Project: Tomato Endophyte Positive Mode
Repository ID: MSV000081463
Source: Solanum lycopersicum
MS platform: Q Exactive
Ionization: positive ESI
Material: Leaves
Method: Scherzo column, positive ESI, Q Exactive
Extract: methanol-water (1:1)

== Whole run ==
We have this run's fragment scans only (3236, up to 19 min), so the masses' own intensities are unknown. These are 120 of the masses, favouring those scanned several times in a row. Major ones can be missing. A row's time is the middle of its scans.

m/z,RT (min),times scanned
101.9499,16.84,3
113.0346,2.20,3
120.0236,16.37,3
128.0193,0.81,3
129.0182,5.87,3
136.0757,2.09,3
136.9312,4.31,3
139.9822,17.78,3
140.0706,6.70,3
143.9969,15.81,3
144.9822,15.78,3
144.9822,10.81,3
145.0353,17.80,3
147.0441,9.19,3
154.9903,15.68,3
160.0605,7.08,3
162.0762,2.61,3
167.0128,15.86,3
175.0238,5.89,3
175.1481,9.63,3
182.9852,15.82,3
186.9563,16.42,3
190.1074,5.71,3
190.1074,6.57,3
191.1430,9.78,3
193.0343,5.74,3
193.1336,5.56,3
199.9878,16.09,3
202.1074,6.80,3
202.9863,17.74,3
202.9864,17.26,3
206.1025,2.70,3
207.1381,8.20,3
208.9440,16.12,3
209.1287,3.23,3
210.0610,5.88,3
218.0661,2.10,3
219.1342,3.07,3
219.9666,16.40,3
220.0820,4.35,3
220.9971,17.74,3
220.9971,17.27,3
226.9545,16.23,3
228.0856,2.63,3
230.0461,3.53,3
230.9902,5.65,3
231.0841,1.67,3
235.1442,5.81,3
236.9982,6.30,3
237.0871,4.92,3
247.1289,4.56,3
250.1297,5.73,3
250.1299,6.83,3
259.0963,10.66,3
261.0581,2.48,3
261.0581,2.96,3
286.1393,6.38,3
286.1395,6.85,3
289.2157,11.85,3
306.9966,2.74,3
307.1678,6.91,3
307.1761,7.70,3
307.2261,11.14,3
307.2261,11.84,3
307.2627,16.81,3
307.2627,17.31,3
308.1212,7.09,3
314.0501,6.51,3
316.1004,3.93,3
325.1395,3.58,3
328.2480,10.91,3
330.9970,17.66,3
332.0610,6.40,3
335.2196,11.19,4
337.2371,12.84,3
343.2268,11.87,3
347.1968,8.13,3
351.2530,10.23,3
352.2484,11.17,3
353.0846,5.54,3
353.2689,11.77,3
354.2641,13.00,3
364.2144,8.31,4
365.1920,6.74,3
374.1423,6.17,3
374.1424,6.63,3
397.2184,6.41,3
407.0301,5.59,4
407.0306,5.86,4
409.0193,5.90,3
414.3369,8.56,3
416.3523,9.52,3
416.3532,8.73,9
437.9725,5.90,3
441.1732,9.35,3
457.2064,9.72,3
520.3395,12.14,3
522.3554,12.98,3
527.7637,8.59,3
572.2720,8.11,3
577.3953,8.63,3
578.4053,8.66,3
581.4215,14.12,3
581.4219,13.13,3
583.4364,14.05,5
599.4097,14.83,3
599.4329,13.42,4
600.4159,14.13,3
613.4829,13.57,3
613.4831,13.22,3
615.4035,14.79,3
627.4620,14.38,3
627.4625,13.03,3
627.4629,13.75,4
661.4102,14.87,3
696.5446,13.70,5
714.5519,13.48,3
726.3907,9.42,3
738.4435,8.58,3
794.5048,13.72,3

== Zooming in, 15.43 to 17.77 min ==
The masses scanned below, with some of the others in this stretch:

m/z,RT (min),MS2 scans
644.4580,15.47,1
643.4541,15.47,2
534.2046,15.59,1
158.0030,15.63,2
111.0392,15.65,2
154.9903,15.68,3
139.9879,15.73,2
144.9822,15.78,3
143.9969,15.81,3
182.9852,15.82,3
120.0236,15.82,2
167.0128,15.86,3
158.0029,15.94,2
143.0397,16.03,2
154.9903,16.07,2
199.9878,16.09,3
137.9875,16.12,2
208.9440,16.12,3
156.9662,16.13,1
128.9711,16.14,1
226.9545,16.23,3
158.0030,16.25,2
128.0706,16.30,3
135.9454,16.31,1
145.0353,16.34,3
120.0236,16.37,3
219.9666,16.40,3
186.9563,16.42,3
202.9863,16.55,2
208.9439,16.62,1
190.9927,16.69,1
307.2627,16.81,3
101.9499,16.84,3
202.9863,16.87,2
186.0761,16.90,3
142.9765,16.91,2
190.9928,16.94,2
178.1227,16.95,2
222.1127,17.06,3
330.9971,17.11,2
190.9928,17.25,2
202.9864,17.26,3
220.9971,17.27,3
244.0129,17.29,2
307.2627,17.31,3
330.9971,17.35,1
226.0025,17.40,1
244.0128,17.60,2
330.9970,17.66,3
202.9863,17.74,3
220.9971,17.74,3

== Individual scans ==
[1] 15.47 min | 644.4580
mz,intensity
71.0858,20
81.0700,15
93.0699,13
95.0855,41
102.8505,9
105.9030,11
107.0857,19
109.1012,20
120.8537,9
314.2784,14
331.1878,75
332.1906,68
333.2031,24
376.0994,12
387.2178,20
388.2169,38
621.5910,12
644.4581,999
Best ion formula, uncertain: C37H64NaO7+. What was isolated is the M+1 isotope of that ion. Estimated probability 0.67.

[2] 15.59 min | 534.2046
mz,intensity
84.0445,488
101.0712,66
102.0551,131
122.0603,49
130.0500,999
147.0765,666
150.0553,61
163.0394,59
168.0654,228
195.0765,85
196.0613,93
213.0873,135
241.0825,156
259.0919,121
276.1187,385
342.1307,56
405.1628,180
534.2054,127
C20H32N5O12+; most likely C20H31N5O12 as [M+H]+. No structure assigned. Estimated probability 0.74.
Peak assignments: 534.2054 C20H32N5O12+ (precursor); 405.1628 C15H25N4O9+; 342.1307 C14H20N3O7+; 276.1187 C10H18N3O6+; 259.0919 C10H15N2O6+; 241.0825 C10H13N2O5+; 213.0873 C9H13N2O4+; 195.0765 C9H11N2O3+; 168.0654 C8H10NO3+; 163.0394 C9H7O3+; 150.0553 C8H8NO2+; 147.0765 C5H11N2O3+; 130.0500 C5H8NO3+; 122.0603 C7H8NO+; 102.0551 C4H8NO2+; 101.0712 C4H9N2O+; 84.0445 C4H6NO+
Possible structures for C20H31N5O12 [M+H]+ (probability): NC(=O)CCC(NC(=O)C(CCC(=O)O)NC(=O)CCC(NC(=O)CCC(N)C(=O)O)C(=O)O)C(=O)O (in silico) (4%); NC(=O)CCC(NC(=O)C(CCC(=O)O)NC(=O)C(CCC(=O)O)NC(=O)CCC(N)C(=O)O)C(=O)O (in silico) (3%); NC(=O)CCC(NC(=O)C(CCC(=O)O)NC(=O)C(CCC(=O)O)NC(=O)C(N)CCC(=O)O)C(=O)O (in silico) (3%); other (90%)

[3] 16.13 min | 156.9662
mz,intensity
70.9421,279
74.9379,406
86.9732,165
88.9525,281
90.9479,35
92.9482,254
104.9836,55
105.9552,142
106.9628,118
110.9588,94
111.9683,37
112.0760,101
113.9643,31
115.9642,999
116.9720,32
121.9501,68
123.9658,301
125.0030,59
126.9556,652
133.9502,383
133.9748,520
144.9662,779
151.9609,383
Reads as inorganic or metal-containing ion. Estimated probability 0.80.

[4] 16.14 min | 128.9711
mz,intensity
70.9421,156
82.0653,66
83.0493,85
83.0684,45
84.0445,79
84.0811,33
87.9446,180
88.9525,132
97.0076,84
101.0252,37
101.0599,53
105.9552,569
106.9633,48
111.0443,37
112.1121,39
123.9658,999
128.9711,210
No confident formula. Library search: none.

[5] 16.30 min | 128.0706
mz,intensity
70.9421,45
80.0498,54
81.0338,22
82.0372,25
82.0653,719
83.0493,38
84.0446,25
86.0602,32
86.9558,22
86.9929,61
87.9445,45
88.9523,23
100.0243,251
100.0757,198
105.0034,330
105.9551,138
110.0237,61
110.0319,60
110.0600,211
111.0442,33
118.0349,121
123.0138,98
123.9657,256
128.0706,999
Composition C6H10NO2+; not identified further.

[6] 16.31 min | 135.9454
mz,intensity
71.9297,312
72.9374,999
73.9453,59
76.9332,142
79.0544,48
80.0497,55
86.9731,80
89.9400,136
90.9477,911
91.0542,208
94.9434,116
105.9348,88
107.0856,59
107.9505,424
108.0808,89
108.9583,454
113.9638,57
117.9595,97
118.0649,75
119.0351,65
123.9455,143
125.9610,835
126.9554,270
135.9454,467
Reads as inorganic or metal-containing ion. Estimated probability 0.80.

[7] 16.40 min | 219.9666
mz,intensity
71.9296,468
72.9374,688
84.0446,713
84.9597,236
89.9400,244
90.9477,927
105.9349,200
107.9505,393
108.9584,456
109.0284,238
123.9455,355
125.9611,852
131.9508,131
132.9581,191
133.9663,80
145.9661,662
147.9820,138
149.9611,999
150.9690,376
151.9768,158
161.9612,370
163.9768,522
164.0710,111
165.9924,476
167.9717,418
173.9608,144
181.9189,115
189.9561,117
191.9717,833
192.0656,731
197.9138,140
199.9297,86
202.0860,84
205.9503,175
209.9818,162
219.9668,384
Reads as inorganic or metal-containing ion. Estimated probability 0.80.

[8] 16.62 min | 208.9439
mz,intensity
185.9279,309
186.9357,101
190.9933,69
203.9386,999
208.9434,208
Reads as inorganic or metal-containing ion. Estimated probability 0.80.

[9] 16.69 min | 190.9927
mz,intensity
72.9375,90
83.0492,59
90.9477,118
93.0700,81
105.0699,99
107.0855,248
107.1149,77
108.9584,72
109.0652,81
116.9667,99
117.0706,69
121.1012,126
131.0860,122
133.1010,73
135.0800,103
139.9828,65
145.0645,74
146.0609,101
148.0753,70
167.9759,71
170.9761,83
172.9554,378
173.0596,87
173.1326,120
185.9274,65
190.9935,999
No confident formula. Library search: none.

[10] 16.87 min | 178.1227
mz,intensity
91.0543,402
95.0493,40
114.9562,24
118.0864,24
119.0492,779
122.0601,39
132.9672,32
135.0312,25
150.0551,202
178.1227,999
Composition C11H16NO+; not identified further. Estimated probability 1.00.
Peak assignments: 178.1227 C11H16NO+ (precursor); 122.0601 C7H8NO+ loss of C4H8; 119.0492 C8H7O+ loss of C3H9N; 95.0493 C6H7O+ loss of C5H9N; 91.0543 C7H7+ loss of C4H9NO
Possible structures for C11H16NO [M]+ (probability): [(E)-2-(4-hydroxyphenyl)ethenyl]-trimethylazanium, C[N+](C)(C)C=Cc1ccc(O)cc1 (12%); trimethyl(phenacyl)azanium, C[N+](C)(C)CC(=O)c1ccccc1 (10%); trimethyl-(4-methylbenzoyl)azanium, Cc1ccc(C(=O)[N+](C)(C)C)cc1 (6%); (2-formylphenyl)methyl-trimethylazanium, C[N+](C)(C)Cc1ccccc1C=O (5%); other (67%)

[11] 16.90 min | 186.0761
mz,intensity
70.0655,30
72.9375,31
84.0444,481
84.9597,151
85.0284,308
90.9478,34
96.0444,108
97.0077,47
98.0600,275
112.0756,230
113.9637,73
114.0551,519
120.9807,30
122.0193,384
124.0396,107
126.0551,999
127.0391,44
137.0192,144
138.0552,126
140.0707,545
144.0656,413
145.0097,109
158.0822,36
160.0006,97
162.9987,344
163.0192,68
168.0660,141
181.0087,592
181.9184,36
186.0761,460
Composition C8H12NO4+; not identified further. Estimated probability 1.00.
Peak assignments: 186.0761 C8H12NO4+ (precursor); 168.0660 C8H10NO3+ loss of H2O; 144.0656 C6H10NO3+ loss of C2H2O; 140.0707 C7H10NO2+ loss of CH2O2; 138.0552 C7H8NO2+ loss of CH4O2; 127.0391 C6H7O3+ loss of C2H5NO; 126.0551 C6H8NO2+ loss of C2H4O2; 124.0396 C6H6NO2+ loss of C2H6O2; 114.0551 C5H8NO2+ loss of C3H4O2; 112.0756 C6H10NO+ loss of C2H2O3; 98.0600 C5H8NO+ loss of C3H4O3; 96.0444 C5H6NO+ loss of C3H6O3; 85.0284 C4H5O2+; 84.0444 C4H6NO+

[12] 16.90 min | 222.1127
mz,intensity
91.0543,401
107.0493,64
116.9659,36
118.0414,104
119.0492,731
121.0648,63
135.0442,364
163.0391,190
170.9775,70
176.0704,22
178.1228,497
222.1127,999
Composition C12H16NO3+; not identified further. Estimated probability 1.00.
Peak assignments: 222.1127 C12H16NO3+ (precursor); 178.1228 C11H16NO+ loss of CO2; 163.0391 C9H7O3+ loss of C3H9N; 135.0442 C8H7O2+ loss of C4H9NO; 121.0648 C8H9O+; 119.0492 C8H7O+; 118.0414 C8H6O+•; 107.0493 C7H7O+; 91.0543 C7H7+

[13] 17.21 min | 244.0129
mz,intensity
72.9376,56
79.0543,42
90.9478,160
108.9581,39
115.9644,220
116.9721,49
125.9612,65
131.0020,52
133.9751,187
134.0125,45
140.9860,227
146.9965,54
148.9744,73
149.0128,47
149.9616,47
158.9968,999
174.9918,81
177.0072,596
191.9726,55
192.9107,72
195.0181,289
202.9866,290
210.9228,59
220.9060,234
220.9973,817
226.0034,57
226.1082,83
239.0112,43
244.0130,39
Reads as metal adduct ion. Estimated probability 0.52.

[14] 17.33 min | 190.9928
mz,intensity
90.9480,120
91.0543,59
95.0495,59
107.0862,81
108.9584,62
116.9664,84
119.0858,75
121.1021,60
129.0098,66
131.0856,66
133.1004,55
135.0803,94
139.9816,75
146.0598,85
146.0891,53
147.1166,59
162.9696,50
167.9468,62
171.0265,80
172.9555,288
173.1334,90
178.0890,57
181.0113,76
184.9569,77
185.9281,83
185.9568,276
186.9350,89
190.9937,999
No confident formula. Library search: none.

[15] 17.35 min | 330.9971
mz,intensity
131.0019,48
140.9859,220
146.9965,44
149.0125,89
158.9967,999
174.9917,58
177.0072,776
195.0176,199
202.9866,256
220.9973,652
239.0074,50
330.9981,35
Reads as metal adduct ion. Estimated probability 0.73.

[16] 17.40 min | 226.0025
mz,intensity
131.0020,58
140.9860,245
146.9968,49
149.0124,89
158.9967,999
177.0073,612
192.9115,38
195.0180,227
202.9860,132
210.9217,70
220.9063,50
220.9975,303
Reads as metal adduct ion. Estimated probability 0.77.

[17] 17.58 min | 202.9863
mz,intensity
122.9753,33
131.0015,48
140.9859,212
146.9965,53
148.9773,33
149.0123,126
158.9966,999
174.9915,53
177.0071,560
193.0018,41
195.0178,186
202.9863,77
Reads as metal adduct ion. Estimated probability 0.66.

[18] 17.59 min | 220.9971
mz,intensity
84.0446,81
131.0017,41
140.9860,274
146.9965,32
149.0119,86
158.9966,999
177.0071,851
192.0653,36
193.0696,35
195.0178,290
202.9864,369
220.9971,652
Reads as metal adduct ion. Estimated probability 0.51.

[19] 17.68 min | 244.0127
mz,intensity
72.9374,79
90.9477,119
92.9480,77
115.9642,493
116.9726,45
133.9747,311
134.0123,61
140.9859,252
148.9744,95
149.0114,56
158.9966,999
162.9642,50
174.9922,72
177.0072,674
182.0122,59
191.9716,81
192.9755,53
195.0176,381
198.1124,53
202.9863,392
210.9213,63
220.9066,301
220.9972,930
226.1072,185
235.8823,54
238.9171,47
Reads as metal adduct ion. Estimated probability 0.52.

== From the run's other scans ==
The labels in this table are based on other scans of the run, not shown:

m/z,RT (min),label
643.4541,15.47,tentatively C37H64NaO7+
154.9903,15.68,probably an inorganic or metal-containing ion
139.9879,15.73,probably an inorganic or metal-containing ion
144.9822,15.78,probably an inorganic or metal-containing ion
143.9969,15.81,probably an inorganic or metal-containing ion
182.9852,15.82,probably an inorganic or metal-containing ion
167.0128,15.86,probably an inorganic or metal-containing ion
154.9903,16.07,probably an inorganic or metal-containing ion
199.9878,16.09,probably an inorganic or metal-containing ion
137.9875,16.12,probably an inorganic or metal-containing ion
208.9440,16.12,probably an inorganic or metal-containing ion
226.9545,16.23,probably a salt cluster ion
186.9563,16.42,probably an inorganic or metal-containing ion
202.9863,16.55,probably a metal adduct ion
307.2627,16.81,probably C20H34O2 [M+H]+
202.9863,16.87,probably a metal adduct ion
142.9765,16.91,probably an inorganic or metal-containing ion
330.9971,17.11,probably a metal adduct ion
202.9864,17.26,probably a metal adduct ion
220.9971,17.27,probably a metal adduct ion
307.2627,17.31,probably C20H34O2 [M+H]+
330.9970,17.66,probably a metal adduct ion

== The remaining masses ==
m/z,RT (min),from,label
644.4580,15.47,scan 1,perhaps an isotope peak of C37H64NaO7+
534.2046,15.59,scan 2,probably C20H31N5O12 [M+H]+
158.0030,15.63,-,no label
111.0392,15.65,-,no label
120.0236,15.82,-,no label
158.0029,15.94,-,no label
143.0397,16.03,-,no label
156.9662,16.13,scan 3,probably an inorganic or metal-containing ion
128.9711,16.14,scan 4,no label
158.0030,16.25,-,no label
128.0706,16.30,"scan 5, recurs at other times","probably C6H10NO2+ (perhaps background, or a peak's tail)"
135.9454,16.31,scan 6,probably an inorganic or metal-containing ion
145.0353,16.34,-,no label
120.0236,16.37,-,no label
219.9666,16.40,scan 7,probably an inorganic or metal-containing ion
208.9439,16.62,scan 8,probably an inorganic or metal-containing ion
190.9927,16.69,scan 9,no label
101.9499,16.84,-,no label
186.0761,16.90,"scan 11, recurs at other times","C8H12NO4+ (perhaps background, or a peak's tail)"
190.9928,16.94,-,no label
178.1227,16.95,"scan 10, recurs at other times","C11H16NO+ (perhaps background, or a peak's tail)"
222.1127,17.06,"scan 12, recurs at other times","C12H16NO3+ (perhaps background, or a peak's tail)"
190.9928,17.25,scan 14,no label
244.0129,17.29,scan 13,probably a metal adduct ion
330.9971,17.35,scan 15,probably a metal adduct ion
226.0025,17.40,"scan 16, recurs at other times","probably a metal adduct ion (perhaps background, or a peak's tail)"
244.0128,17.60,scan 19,probably a metal adduct ion
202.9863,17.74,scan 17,probably a metal adduct ion
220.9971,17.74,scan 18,probably a metal adduct ion